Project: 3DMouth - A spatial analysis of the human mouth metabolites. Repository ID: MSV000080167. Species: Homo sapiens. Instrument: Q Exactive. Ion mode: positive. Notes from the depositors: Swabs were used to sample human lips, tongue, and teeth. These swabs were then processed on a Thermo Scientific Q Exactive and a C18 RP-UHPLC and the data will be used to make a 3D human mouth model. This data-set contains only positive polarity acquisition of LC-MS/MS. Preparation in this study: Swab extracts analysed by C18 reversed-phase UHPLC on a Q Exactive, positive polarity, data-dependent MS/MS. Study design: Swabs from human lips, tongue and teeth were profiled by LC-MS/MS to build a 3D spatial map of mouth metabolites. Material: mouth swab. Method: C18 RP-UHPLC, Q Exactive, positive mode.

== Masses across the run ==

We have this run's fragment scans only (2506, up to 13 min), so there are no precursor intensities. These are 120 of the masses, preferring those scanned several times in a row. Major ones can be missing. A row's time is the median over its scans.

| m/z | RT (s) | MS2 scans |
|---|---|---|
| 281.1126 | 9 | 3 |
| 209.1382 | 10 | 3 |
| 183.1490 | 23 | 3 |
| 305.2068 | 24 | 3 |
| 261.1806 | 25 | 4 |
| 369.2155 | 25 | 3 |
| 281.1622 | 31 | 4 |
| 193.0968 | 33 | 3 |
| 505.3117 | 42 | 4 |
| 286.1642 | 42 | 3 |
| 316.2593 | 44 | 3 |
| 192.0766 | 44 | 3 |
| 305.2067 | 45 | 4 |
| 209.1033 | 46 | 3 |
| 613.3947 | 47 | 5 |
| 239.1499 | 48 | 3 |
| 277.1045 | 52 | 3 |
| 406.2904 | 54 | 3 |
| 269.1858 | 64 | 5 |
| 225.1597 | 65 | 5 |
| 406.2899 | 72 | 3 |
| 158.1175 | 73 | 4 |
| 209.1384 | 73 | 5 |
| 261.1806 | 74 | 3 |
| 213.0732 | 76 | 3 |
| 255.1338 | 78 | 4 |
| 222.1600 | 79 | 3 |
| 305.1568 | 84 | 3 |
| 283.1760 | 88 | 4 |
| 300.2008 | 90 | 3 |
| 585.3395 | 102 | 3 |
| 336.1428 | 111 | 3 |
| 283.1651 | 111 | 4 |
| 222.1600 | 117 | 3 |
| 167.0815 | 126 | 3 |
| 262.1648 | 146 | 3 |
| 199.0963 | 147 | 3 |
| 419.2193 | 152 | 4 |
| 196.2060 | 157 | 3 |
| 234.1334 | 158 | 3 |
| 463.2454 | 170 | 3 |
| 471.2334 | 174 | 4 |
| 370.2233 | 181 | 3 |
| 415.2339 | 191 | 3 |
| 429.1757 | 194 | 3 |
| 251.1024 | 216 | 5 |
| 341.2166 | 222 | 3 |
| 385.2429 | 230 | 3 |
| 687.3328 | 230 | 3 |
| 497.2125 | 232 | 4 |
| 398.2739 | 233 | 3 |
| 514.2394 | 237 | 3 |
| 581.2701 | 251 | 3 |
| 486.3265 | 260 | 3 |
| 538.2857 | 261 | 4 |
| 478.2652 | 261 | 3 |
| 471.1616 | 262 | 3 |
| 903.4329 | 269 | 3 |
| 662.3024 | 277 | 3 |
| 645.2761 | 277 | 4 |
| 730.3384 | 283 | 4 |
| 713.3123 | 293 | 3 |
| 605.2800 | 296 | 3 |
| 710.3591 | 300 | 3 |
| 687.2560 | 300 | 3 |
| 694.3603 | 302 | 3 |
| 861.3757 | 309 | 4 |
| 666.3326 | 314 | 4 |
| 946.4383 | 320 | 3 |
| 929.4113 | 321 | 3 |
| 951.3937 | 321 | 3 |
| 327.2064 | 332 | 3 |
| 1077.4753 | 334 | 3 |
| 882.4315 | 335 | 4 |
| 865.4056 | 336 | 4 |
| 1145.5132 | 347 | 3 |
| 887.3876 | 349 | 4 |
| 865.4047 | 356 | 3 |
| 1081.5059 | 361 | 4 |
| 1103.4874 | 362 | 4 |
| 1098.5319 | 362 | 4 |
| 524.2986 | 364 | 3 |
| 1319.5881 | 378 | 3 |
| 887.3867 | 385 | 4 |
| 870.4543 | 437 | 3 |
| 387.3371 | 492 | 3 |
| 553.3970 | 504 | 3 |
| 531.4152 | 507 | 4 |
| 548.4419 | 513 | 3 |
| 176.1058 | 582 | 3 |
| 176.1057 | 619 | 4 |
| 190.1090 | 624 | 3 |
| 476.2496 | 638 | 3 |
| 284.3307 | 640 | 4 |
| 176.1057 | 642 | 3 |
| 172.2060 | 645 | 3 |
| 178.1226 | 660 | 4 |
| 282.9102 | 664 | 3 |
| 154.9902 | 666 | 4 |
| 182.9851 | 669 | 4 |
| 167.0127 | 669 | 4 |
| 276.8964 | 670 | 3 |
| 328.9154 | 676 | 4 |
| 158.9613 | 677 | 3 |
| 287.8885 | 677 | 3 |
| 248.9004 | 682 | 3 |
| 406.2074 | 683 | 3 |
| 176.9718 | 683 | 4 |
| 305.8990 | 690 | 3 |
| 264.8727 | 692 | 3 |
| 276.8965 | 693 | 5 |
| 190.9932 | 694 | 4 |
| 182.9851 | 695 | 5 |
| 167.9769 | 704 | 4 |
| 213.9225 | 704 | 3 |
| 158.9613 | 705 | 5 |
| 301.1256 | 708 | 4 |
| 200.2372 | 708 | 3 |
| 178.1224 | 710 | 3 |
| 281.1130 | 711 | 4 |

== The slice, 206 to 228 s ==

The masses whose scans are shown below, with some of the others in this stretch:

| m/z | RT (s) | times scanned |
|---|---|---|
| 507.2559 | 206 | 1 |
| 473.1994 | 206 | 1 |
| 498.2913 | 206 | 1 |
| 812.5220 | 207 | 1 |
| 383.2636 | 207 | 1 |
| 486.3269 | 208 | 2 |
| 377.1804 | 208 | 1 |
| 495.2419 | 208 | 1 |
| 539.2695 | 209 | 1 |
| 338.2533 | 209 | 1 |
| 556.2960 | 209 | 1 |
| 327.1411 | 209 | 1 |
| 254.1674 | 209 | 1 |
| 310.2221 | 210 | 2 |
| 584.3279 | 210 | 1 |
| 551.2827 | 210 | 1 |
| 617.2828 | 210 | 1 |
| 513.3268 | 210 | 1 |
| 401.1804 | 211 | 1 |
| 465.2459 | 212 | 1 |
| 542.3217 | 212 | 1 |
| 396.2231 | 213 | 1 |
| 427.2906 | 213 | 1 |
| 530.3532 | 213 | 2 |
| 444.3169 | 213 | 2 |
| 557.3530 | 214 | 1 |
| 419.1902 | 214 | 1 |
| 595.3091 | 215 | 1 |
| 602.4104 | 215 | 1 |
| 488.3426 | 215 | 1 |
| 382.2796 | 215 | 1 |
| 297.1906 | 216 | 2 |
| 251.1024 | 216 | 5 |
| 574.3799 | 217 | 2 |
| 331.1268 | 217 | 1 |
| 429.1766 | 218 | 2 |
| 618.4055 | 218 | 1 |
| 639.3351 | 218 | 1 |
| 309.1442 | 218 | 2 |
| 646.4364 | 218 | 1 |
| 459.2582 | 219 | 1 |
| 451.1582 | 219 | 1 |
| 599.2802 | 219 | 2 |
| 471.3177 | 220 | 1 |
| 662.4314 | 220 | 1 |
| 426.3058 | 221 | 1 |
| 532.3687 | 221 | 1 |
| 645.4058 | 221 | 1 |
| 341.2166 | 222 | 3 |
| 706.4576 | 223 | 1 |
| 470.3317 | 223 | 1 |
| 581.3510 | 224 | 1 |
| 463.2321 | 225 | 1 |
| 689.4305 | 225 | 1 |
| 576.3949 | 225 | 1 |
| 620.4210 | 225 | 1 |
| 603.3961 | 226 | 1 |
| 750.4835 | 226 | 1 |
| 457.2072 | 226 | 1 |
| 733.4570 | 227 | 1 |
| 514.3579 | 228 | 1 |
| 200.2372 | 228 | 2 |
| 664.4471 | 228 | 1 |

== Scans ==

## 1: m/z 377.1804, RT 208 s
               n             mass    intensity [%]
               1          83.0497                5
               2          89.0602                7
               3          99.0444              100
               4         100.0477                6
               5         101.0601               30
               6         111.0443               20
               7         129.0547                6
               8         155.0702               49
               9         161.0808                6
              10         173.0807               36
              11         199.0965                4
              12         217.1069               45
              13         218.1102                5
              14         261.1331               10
Best ion formula, uncertain: C17H29O9+. This ion alone may not settle the call.
Peaks: 261.1331 C12H21O6+; 217.1069 C10H17O5+; 199.0965 C10H15O4+; 173.0807 C8H13O4+; 161.0808 C7H13O4+; 129.0547 C6H9O3+; 111.0443 C6H7O2+; 101.0601 C5H9O2+; 99.0444 C5H7O2+; 89.0602 C4H9O2+; 83.0497 C5H7O+

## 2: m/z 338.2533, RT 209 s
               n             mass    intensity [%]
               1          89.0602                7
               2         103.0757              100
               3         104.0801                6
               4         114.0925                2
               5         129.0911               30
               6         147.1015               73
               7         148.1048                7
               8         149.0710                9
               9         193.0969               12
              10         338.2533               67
Best ion formula, uncertain: C16H36NO6+.
Peaks: 338.2533 precursor; 147.1015 C7H15O3+; 129.0911 C7H13O2+; 103.0757 C5H11O2+; 89.0602 C4H9O2+

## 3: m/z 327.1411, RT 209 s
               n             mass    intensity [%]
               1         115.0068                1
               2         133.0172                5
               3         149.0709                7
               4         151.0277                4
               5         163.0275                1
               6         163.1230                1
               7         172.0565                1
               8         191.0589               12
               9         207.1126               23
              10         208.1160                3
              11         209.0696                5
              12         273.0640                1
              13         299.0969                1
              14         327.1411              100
Reads as calcium adduct ion (CaC14H27N2O2S+).

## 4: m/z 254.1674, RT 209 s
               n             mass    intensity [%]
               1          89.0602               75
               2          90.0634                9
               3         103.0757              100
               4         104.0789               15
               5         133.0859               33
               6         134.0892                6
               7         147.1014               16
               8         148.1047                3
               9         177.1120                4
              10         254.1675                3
[M+H]+ of C11H24O6; best candidate, uncertain: 2,5,8,11,14-Pentaoxahexadecan-16-ol, COCCOCCOCCOCCOCCO. What was isolated is the M+1 isotope of that ion.

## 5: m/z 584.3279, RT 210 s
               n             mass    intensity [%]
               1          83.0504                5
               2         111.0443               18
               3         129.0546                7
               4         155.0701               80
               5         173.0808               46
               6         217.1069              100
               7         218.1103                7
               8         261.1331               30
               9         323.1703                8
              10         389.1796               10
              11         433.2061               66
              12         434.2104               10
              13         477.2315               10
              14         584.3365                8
Likely formula C26H46O13 ([M+NH4]+, ion C26H50NO13+).
Chance of each structure for C26H46O13 [M+NH4]+: CCOCCOCCOC(=O)CCCCC(=O)OCCOCCOC(=O)CCCCC(=O)OCCOCCO (in silico) (0.12); something else (0.88)
Peaks: 323.1703 C14H27O8+; 261.1331 C12H21O6+; 217.1069 C10H17O5+; 173.0808 C8H13O4+; 129.0546 C6H9O3+; 111.0443 C6H7O2+; 83.0504 C5H7O+

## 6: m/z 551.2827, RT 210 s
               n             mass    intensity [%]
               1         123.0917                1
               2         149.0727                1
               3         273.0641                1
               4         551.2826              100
Composition C24H48KO11+; not identified further. This ion alone may not settle the call.

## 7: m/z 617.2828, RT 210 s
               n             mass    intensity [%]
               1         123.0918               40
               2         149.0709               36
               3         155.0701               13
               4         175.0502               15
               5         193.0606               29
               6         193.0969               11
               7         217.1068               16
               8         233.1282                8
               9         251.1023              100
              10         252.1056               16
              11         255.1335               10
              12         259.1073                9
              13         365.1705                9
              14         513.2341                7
Best ion formula, uncertain: C30H41N4O10+.
Peaks: 513.2341 C26H33N4O7+; 255.1335 C12H19N2O4+; 251.1023 C12H15N2O4+; 233.1282 C13H17N2O2+; 193.0969 C10H13N2O2+; 193.0606 C9H9N2O3+; 175.0502 C9H7N2O2+; 149.0709 C8H9N2O+; 123.0918 C7H11N2+

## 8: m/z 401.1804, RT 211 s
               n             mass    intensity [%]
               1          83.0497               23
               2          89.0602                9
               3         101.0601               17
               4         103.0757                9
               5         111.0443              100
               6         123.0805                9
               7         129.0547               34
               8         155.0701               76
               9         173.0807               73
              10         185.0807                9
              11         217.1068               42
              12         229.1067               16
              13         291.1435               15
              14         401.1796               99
Reads as magnesium adduct ion (MgC13H33N2O8S+).

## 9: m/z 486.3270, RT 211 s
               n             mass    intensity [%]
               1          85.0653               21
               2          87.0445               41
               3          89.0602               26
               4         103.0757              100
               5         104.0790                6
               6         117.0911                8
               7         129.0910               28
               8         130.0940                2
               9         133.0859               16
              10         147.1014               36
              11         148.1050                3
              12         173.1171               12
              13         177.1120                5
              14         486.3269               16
[M+NH4]+ of C22H44O10; best candidate, uncertain: C=CCOCCOCCOCCOCCOCCOCCOCCOCCOCCOC.
Chance of each structure for C22H44O10 [M+NH4]+: C=CCOCCOCCOCCOCCOCCOCCOCCOCCOCCOC (0.61); something else (0.39)
Peaks: 486.3269 precursor; 177.1120 C8H17O4+; 173.1171 C9H17O3+; 147.1014 C7H15O3+; 133.0859 C6H13O3+; 129.0910 C7H13O2+; 117.0911 C6H13O2+; 103.0757 C5H11O2+; 89.0602 C4H9O2+; 87.0445 C4H7O2+; 85.0653 C5H9O+

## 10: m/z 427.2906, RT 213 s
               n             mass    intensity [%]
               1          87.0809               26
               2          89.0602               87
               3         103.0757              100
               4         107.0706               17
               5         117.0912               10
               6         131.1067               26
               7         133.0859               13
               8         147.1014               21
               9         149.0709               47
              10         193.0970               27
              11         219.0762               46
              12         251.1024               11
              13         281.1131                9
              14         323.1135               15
Best ion formula, uncertain: C20H43O9+.
Peaks: 147.1014 C7H15O3+; 133.0859 C6H13O3+; 131.1067 C7H15O2+; 117.0912 C6H13O2+; 107.0706 C4H11O3+; 103.0757 C5H11O2+; 89.0602 C4H9O2+; 87.0809 C5H11O+

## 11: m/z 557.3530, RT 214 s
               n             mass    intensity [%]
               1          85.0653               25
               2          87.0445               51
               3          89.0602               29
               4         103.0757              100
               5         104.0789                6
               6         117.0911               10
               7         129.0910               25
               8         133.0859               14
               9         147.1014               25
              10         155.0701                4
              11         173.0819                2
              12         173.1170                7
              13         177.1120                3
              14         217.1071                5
[M+H]+ of C26H52O12; best candidate, uncertain: C=CCOCCOCCOCCOCCOCCOCCOCCOCCOCCOCCOCCOC.
Chance of each structure for C26H52O12 [M+H]+: C=CCOCCOCCOCCOCCOCCOCCOCCOCCOCCOCCOCCOC (0.61); COCCOCCOCCOCCOCCOCCOCCOCCOCCOCCOC1CCCCO1 (0.06); C=COCCCOCCOCCOCCOCCOCCOCCOCCOCCOCCOCCOC (0.03); something else (0.30)
Peaks: 217.1071 C10H17O5+; 173.1170 C9H17O3+; 147.1014 C7H15O3+; 133.0859 C6H13O3+; 129.0910 C7H13O2+; 117.0911 C6H13O2+; 103.0757 C5H11O2+; 89.0602 C4H9O2+; 87.0445 C4H7O2+; 85.0653 C5H9O+

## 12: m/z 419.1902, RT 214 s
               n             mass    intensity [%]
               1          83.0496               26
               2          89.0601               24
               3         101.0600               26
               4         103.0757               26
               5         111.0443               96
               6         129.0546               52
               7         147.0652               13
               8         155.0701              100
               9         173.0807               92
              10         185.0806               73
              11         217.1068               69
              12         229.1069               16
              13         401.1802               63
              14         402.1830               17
Likely formula C19H30O10 ([M+H]+, ion C19H31O10+).
Peaks: 401.1802 C19H29O9+ (loss of H2O); 229.1069 C11H17O5+; 217.1068 C10H17O5+; 185.0806 C9H13O4+; 173.0807 C8H13O4+; 147.0652 C6H11O4+; 129.0546 C6H9O3+; 111.0443 C6H7O2+; 103.0757 C5H11O2+; 101.0600 C5H9O2+; 89.0601 C4H9O2+; 83.0496 C5H7O+

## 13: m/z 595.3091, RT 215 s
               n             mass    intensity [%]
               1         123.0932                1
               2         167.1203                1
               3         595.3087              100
Comes out with scan 11, and together they fit one molecule, C26H52O12, as [M+H]+ there and [M+K]+ here. That would make the ion C26H52KO12+.

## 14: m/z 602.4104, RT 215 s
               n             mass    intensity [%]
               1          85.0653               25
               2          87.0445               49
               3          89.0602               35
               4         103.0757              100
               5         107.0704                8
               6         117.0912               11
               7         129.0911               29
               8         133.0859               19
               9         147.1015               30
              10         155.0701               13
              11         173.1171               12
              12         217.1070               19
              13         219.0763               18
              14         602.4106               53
Best ion formula, uncertain: C28H60NO12+.
Chance of each structure for C28H56O12 [M+NH4]+: C=CCOCCOCCOCCOCCOCCOCCOCCOCCOCCOCCOCCOC(C)C (0.11); something else (0.89)
Peaks: 602.4106 precursor; 217.1070 C10H17O5+; 173.1171 C9H17O3+; 147.1015 C7H15O3+; 133.0859 C6H13O3+; 129.0911 C7H13O2+; 117.0912 C6H13O2+; 107.0704 C4H11O3+; 103.0757 C5H11O2+; 89.0602 C4H9O2+; 87.0445 C4H7O2+; 85.0653 C5H9O+

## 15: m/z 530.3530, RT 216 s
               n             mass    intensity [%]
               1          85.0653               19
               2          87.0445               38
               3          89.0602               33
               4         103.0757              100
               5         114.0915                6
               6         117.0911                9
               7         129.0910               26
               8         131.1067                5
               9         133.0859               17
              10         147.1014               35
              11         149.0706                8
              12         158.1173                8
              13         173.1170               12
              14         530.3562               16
[M+NH4]+ of C24H48O11; best candidate, uncertain: C=CCOCCOCCOCCOCCOCCOCCOCCOCCOCCOCCOC.
Chance of each structure for C24H48O11 [M+NH4]+: C=CCOCCOCCOCCOCCOCCOCCOCCOCCOCCOCCOC (0.51); C=COCCCOCCOCCOCCOCCOCCOCCOCCOCCOCCOC (0.03); something else (0.46)
Peaks: 530.3562 precursor; 173.1170 C9H17O3+; 158.1173 C8H16NO2+; 147.1014 C7H15O3+; 133.0859 C6H13O3+; 131.1067 C7H15O2+; 129.0910 C7H13O2+; 117.0911 C6H13O2+; 103.0757 C5H11O2+; 89.0602 C4H9O2+; 87.0445 C4H7O2+; 85.0653 C5H9O+

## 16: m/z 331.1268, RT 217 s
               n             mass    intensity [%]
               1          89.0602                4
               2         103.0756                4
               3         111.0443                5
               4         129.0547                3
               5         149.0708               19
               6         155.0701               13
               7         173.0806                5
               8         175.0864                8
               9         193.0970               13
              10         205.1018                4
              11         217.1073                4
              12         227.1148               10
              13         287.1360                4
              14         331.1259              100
Best ion formula, uncertain: C15H20N2NaO5+.
Peaks: 331.1259 precursor; 287.1360 C14H20N2NaO3+ (loss of CO2); 227.1148 C12H16N2NaO+; 149.0708 C8H9N2O+; 129.0547 C6H9O3+; 111.0443 C6H7O2+; 103.0756 C5H11O2+; 89.0602 C4H9O2+

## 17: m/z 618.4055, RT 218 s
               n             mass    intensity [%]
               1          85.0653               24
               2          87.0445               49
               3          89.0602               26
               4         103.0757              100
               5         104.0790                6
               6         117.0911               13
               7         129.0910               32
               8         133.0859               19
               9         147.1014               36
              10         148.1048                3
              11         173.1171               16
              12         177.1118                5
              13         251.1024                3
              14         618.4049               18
[M+NH4]+ of C28H56O13; best candidate, uncertain: C=CCOCCOCCOCCOCCOCCOCCOCCOCCOCCOCCOCCOCCOC. Class: Organooxygen compounds.
Chance of each structure for C28H56O13 [M+NH4]+: C=CCOCCOCCOCCOCCOCCOCCOCCOCCOCCOCCOCCOCCOC (0.58); COCCOCCOCCOCCOCCOCCOCCOCCOCCOCCOCCOC1CCCCO1 (0.05); C=COCCCOCCOCCOCCOCCOCCOCCOCCOCCOCCOCCOCCOC (0.03); something else (0.34)
Peaks: 618.4049 precursor; 177.1118 C8H17O4+; 173.1171 C9H17O3+; 147.1014 C7H15O3+; 133.0859 C6H13O3+; 129.0910 C7H13O2+; 117.0911 C6H13O2+; 103.0757 C5H11O2+; 89.0602 C4H9O2+; 87.0445 C4H7O2+; 85.0653 C5H9O+

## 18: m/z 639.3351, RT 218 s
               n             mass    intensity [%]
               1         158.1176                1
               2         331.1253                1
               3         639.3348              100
Comes out with scan 17, and together they fit one molecule, C28H56O13, as [M+NH4]+ there and [M+K]+ here. [M+K]+ of C28H56O13; best candidate, uncertain: C=CCOCCOCCOCCOCCOCCOCCOCCOCCOCCOCCOCCOCCOC. This ion alone may not settle the call.
Peaks: 639.3348 precursor; 331.1253 C11H23O11+

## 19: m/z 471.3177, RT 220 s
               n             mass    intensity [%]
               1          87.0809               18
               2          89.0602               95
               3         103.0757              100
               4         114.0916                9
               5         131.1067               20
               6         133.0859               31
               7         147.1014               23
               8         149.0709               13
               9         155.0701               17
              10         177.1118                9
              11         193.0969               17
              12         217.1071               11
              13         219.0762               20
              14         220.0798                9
Best ion formula, uncertain: C22H47O10+. This ion alone may not settle the call.
Peaks: 217.1071 C10H17O5+; 177.1118 C8H17O4+; 147.1014 C7H15O3+; 133.0859 C6H13O3+; 131.1067 C7H15O2+; 103.0757 C5H11O2+; 89.0602 C4H9O2+; 87.0809 C5H11O+

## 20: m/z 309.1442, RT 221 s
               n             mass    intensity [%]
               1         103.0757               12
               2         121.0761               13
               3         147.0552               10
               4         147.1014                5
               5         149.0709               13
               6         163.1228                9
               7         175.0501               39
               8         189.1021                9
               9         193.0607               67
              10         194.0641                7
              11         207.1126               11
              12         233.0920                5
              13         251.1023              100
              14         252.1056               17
Likely formula C15H20N2O5 ([M+H]+, ion C15H21N2O5+).
Peaks: 251.1023 C12H15N2O4+ (loss of C3H6O); 233.0920 C12H13N2O3+ (loss of C3H8O2); 207.1126 C11H15N2O2+; 193.0607 C9H9N2O3+; 189.1021 C11H13N2O+; 175.0501 C9H7N2O2+; 163.1228 C10H15N2+; 149.0709 C8H9N2O+; 147.1014 C7H15O3+; 147.0552 C8H7N2O+; 121.0761 C7H9N2+; 103.0757 C5H11O2+

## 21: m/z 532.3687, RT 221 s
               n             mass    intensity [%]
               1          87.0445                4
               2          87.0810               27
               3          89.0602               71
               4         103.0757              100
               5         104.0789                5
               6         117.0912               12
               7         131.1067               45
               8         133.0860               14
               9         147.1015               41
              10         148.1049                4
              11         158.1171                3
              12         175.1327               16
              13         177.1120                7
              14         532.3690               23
Likely formula C24H50O11 ([M+NH4]+, ion C24H54NO11+).
Peaks: 532.3690 precursor; 177.1120 C8H17O4+; 175.1327 C9H19O3+; 147.1015 C7H15O3+; 133.0860 C6H13O3+; 131.1067 C7H15O2+; 117.0912 C6H13O2+; 103.0757 C5H11O2+; 89.0602 C4H9O2+; 87.0810 C5H11O+; 87.0445 C4H7O2+

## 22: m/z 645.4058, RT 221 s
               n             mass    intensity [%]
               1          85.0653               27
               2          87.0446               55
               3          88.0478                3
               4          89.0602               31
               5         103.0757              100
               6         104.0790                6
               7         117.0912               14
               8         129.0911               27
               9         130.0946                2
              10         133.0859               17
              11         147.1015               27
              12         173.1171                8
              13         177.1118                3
Composition C30H61O14+; not identified further.
Peaks: 173.1171 C9H17O3+; 147.1015 C7H15O3+; 133.0859 C6H13O3+; 129.0911 C7H13O2+; 117.0912 C6H13O2+; 103.0757 C5H11O2+; 89.0602 C4H9O2+; 87.0446 C4H7O2+; 85.0653 C5H9O+

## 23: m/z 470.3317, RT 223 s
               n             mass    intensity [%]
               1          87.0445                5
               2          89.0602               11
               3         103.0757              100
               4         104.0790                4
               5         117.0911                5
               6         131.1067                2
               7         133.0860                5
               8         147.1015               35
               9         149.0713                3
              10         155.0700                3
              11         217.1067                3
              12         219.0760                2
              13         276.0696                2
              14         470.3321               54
Best ion formula, uncertain: C22H48NO9+. This ion alone may not settle the call.
Peaks: 470.3321 precursor; 147.1015 C7H15O3+; 133.0860 C6H13O3+; 117.0911 C6H13O2+; 103.0757 C5H11O2+; 89.0602 C4H9O2+; 87.0445 C4H7O2+

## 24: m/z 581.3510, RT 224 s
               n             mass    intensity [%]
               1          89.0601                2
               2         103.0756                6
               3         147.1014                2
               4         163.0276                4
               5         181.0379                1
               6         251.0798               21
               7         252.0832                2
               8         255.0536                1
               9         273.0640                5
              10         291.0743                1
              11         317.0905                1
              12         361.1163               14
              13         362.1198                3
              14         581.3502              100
Composition C26H54NaO12+; not identified further. This ion alone may not settle the call.

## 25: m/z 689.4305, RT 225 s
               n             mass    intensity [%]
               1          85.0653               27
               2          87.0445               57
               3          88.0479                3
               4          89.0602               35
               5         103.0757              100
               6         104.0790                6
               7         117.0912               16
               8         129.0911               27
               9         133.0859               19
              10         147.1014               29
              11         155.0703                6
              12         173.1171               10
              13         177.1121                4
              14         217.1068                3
Best ion formula, uncertain: C32H65O15+.
Peaks: 173.1171 C9H17O3+; 147.1014 C7H15O3+; 133.0859 C6H13O3+; 129.0911 C7H13O2+; 117.0912 C6H13O2+; 103.0757 C5H11O2+; 89.0602 C4H9O2+; 87.0445 C4H7O2+; 85.0653 C5H9O+

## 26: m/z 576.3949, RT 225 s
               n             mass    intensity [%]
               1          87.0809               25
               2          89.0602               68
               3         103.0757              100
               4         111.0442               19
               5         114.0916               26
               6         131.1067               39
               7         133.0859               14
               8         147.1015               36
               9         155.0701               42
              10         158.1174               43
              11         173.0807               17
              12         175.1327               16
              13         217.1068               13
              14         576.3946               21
Composition C26H58NO12+; not identified further. Class: Organooxygen compounds.
Peaks: 576.3946 precursor; 217.1068 C10H17O5+; 175.1327 C9H19O3+; 173.0807 C8H13O4+; 158.1174 C8H16NO2+; 147.1015 C7H15O3+; 133.0859 C6H13O3+; 131.1067 C7H15O2+; 111.0442 C6H7O2+; 103.0757 C5H11O2+; 89.0602 C4H9O2+; 87.0809 C5H11O+

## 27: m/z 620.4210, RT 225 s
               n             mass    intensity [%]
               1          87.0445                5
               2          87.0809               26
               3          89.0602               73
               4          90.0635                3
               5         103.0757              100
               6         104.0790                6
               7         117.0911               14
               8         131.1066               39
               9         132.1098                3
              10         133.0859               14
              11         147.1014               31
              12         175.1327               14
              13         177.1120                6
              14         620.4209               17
Likely formula C28H58O13 ([M+NH4]+, ion C28H62NO13+).
Peaks: 620.4209 precursor; 177.1120 C8H17O4+; 175.1327 C9H19O3+; 147.1014 C7H15O3+; 133.0859 C6H13O3+; 131.1066 C7H15O2+; 117.0911 C6H13O2+; 103.0757 C5H11O2+; 89.0602 C4H9O2+; 87.0809 C5H11O+; 87.0445 C4H7O2+

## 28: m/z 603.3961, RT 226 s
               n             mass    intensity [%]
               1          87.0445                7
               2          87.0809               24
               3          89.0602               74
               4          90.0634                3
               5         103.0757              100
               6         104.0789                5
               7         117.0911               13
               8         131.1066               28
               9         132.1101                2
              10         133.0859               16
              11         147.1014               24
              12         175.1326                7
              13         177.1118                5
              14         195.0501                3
Appears at about the same time as scan 27, and the two masses fit one molecule, C28H58O13, as [M+NH4]+ there and [M+H]+ here. That would make the ion C28H59O13+.
Peaks: 177.1118 C8H17O4+; 175.1326 C9H19O3+; 147.1014 C7H15O3+; 133.0859 C6H13O3+; 131.1066 C7H15O2+; 117.0911 C6H13O2+; 103.0757 C5H11O2+; 89.0602 C4H9O2+; 87.0809 C5H11O+; 87.0445 C4H7O2+

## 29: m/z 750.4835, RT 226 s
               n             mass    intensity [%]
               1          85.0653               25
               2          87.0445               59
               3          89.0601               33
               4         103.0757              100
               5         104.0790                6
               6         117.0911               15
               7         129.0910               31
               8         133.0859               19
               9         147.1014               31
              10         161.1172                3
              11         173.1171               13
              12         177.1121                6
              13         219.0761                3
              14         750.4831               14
Likely formula C34H68O16 ([M+NH4]+, ion C34H72NO16+).
Chance of each structure for C34H68O16 [M+NH4]+: C=CCOCCOCCOCCOCCOCCOCCOCCOCCOCCOCCOCCOCCOCCOCCOCCOC (0.44); C=C(C)OCCOCCOCCOCCOCCOCCOCCOCCOCCOCCOCCOCCOCCOCCOCCOC (in silico) (0.03); C=COCCCOCCOCCOCCOCCOCCOCCOCCOCCOCCOCCOCCOCCOCCOCCOC (0.03); COCCOCCOCCOCCOCCOCCOCCOCCOCCOCCOCCOCCOCCOCCOC1CCCCO1 (in silico) (0.03); something else (0.47)
Peaks: 750.4831 precursor; 177.1121 C8H17O4+; 173.1171 C9H17O3+; 147.1014 C7H15O3+; 133.0859 C6H13O3+; 129.0910 C7H13O2+; 117.0911 C6H13O2+; 103.0757 C5H11O2+; 89.0601 C4H9O2+; 87.0445 C4H7O2+; 85.0653 C5H9O+

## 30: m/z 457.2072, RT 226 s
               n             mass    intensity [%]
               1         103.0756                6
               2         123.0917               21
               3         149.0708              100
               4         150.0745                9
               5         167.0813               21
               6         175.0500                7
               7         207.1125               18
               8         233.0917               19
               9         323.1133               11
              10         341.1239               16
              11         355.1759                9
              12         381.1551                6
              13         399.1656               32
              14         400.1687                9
Best ion formula, uncertain: C20H34NaO10+. This ion alone may not settle the call. Some main peaks are unassigned, so the spectrum may be mixed.

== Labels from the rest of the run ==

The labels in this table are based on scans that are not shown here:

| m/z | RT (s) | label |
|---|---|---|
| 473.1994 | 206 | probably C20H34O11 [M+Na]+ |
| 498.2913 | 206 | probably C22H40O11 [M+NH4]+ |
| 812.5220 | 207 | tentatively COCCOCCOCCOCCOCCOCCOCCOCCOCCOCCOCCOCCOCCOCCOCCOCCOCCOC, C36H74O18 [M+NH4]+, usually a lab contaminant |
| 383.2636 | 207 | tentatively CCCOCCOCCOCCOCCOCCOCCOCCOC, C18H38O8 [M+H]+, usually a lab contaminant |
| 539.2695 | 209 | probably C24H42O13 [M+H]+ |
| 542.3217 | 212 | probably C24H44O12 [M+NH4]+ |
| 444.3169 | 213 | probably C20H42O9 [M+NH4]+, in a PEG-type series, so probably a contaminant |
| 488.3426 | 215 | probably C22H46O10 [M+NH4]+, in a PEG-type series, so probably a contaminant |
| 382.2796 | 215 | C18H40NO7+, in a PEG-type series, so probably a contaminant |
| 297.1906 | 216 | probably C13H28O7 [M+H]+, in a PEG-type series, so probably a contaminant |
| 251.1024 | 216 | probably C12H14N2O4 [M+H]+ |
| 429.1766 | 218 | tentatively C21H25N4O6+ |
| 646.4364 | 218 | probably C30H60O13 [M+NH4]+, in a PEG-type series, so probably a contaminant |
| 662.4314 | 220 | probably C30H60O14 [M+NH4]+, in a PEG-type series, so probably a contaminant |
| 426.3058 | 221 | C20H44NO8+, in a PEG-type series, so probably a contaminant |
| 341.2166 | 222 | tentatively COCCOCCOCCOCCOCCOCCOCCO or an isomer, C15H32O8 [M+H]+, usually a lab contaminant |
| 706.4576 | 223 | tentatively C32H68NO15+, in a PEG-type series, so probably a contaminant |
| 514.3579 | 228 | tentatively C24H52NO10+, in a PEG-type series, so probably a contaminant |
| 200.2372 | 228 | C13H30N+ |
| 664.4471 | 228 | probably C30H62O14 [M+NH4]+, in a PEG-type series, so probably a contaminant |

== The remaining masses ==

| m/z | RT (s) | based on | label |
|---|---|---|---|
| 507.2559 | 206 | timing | probably [M+K]+ of the molecule that gives 486.3269 (tentatively C=CCOCCOCCOCCOCCOCCOCCOCCOCCOCCOC), usually a lab contaminant |
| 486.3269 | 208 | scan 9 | tentatively C=CCOCCOCCOCCOCCOCCOCCOCCOCCOCCOC, C22H44O10 [M+NH4]+, usually a lab contaminant |
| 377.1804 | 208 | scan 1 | tentatively C17H29O9+ |
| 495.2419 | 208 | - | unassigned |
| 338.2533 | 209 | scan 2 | tentatively C16H36NO6+, in a PEG-type series, so probably a contaminant |
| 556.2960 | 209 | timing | probably [M+NH4]+ of the molecule that gives 539.2695 (C24H42O13) |
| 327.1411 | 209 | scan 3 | probably a calcium adduct ion |
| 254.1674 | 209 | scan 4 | perhaps an isotope peak of C11H25O6+ |
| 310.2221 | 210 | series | likely an ethoxylated polymer, one of a series 44.026 Da apart in neutral mass |
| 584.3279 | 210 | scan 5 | probably C26H46O13 [M+NH4]+ |
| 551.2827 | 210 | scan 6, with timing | probably [M+K]+ of the molecule that gives 530.3532 (tentatively C=CCOCCOCCOCCOCCOCCOCCOCCOCCOCCOCCOC), usually a lab contaminant |
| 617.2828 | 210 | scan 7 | tentatively C30H41N4O10+ |
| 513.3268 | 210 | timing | probably [M+H]+ of the molecule that gives 530.3532 (tentatively C=CCOCCOCCOCCOCCOCCOCCOCCOCCOCCOCCOC), usually a lab contaminant |
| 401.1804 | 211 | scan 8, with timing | probably [M+H-H2O]+ of the molecule that gives 419.1902 (C19H30O10) |
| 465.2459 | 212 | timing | probably [M+K]+ of the molecule that gives 444.3169 (C20H42O9), in a PEG-type series, so probably a contaminant |
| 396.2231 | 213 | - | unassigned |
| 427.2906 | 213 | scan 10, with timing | probably [M+H]+ of the molecule that gives 444.3169 (C20H42O9), in a PEG-type series, so probably a contaminant |
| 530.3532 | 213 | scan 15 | tentatively C=CCOCCOCCOCCOCCOCCOCCOCCOCCOCCOCCOC, C24H48O11 [M+NH4]+, usually a lab contaminant |
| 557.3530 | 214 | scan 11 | tentatively C=CCOCCOCCOCCOCCOCCOCCOCCOCCOCCOCCOCCOC, C26H52O12 [M+H]+, usually a lab contaminant |
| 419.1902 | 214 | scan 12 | probably C19H30O10 [M+H]+ |
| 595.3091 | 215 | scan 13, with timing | probably [M+K]+ of the molecule that gives 557.3530 (tentatively C=CCOCCOCCOCCOCCOCCOCCOCCOCCOCCOCCOCCOC), usually a lab contaminant |
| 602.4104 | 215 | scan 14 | tentatively C28H60NO12+, in a PEG-type series, so probably a contaminant |
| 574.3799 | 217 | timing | probably [M+NH4]+ of the molecule that gives 557.3530 (tentatively C=CCOCCOCCOCCOCCOCCOCCOCCOCCOCCOCCOCCOC), usually a lab contaminant |
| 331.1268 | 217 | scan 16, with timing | probably [M+Na]+ of the molecule that gives 309.1442 (C15H20N2O5) |
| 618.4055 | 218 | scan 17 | tentatively C=CCOCCOCCOCCOCCOCCOCCOCCOCCOCCOCCOCCOCCOC, C28H56O13 [M+NH4]+, usually a lab contaminant |
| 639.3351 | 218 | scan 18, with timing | probably [M+K]+ of the molecule that gives 618.4055 (tentatively C=CCOCCOCCOCCOCCOCCOCCOCCOCCOCCOCCOCCOCCOC), usually a lab contaminant |
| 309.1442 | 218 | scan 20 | probably C15H20N2O5 [M+H]+ |
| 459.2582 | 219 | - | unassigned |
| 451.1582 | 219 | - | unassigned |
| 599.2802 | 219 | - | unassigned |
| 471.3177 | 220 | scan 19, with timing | probably [M+H]+ of the molecule that gives 488.3426 (C22H46O10), in a PEG-type series, so probably a contaminant |
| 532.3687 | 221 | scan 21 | probably C24H50O11 [M+NH4]+, in a PEG-type series, so probably a contaminant |
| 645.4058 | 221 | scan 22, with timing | probably [M+H]+ of the molecule that gives 662.4314 (C30H60O14), in a PEG-type series, so probably a contaminant |
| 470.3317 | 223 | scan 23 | tentatively C22H48NO9+, in a PEG-type series, so probably a contaminant |
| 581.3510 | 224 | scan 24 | probably C26H54NaO12+ |
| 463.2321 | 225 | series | likely an ethoxylated polymer, one of a series 44.026 Da apart in neutral mass |
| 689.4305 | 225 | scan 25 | tentatively C32H65O15+, in a PEG-type series, so probably a contaminant |
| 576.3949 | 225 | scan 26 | C26H58NO12+, in a PEG-type series, so probably a contaminant |
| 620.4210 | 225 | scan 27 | probably C28H58O13 [M+NH4]+, in a PEG-type series, so probably a contaminant |
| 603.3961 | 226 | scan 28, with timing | probably [M+H]+ of the molecule that gives 620.4210 (C28H58O13), in a PEG-type series, so probably a contaminant |
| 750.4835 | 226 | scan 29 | probably C34H68O16 [M+NH4]+, in a PEG-type series, so probably a contaminant |
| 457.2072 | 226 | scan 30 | tentatively C20H34NaO10+ (the spectrum may be mixed) |
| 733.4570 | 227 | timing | probably [M+H]+ of the molecule that gives 750.4835 (C34H68O16), in a PEG-type series, so probably a contaminant |

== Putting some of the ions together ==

- At 208 s, 2 masses probably come from one molecule, tentatively C=CCOCCOCCOCCOCCOCCOCCOCCOCCOCCOC (C22H44O10), usually a lab contaminant: 486.3269 [M+NH4]+ and 507.2559 [M+K]+.
- At 209 s, 2 masses probably come from one molecule, C24H42O13: 539.2695 [M+H]+ and 556.2960 [M+NH4]+.
- At 213 s, 3 masses probably come from one molecule, tentatively C=CCOCCOCCOCCOCCOCCOCCOCCOCCOCCOCCOC (C24H48O11), usually a lab contaminant: 530.3532 [M+NH4]+, 513.3268 [M+H]+ and 551.2827 [M+K]+.
- At 213 s, 3 masses probably come from one molecule, C20H42O9, in a PEG-type series, so probably a contaminant: 444.3169 [M+NH4]+, 427.2906 [M+H]+ and 465.2459 [M+K]+.
- At 214 s, 3 masses probably come from one molecule, tentatively C=CCOCCOCCOCCOCCOCCOCCOCCOCCOCCOCCOCCOC (C26H52O12), usually a lab contaminant: 557.3530 [M+H]+, 574.3799 [M+NH4]+ and 595.3091 [M+K]+.
- At 214 s, 2 masses probably come from one molecule, C19H30O10: 419.1902 [M+H]+ and 401.1804 [M+H-H2O]+.
- At 215 s, 2 masses probably come from one molecule, C22H46O10, in a PEG-type series, so probably a contaminant: 488.3426 [M+NH4]+ and 471.3177 [M+H]+.
- At 218 s, 2 masses probably come from one molecule, tentatively C=CCOCCOCCOCCOCCOCCOCCOCCOCCOCCOCCOCCOCCOC (C28H56O13), usually a lab contaminant: 618.4055 [M+NH4]+ and 639.3351 [M+K]+.
- At 218 s, 2 masses probably come from one molecule, C15H20N2O5: 309.1442 [M+H]+ and 331.1268 [M+Na]+.
- At 220 s, 2 masses probably come from one molecule, C30H60O14, in a PEG-type series, so probably a contaminant: 662.4314 [M+NH4]+ and 645.4058 [M+H]+.
- At 225 s, 2 masses probably come from one molecule, C28H58O13, in a PEG-type series, so probably a contaminant: 620.4210 [M+NH4]+ and 603.3961 [M+H]+.
- At 226 s, 2 masses probably come from one molecule, C34H68O16, in a PEG-type series, so probably a contaminant: 750.4835 [M+NH4]+ and 733.4570 [M+H]+.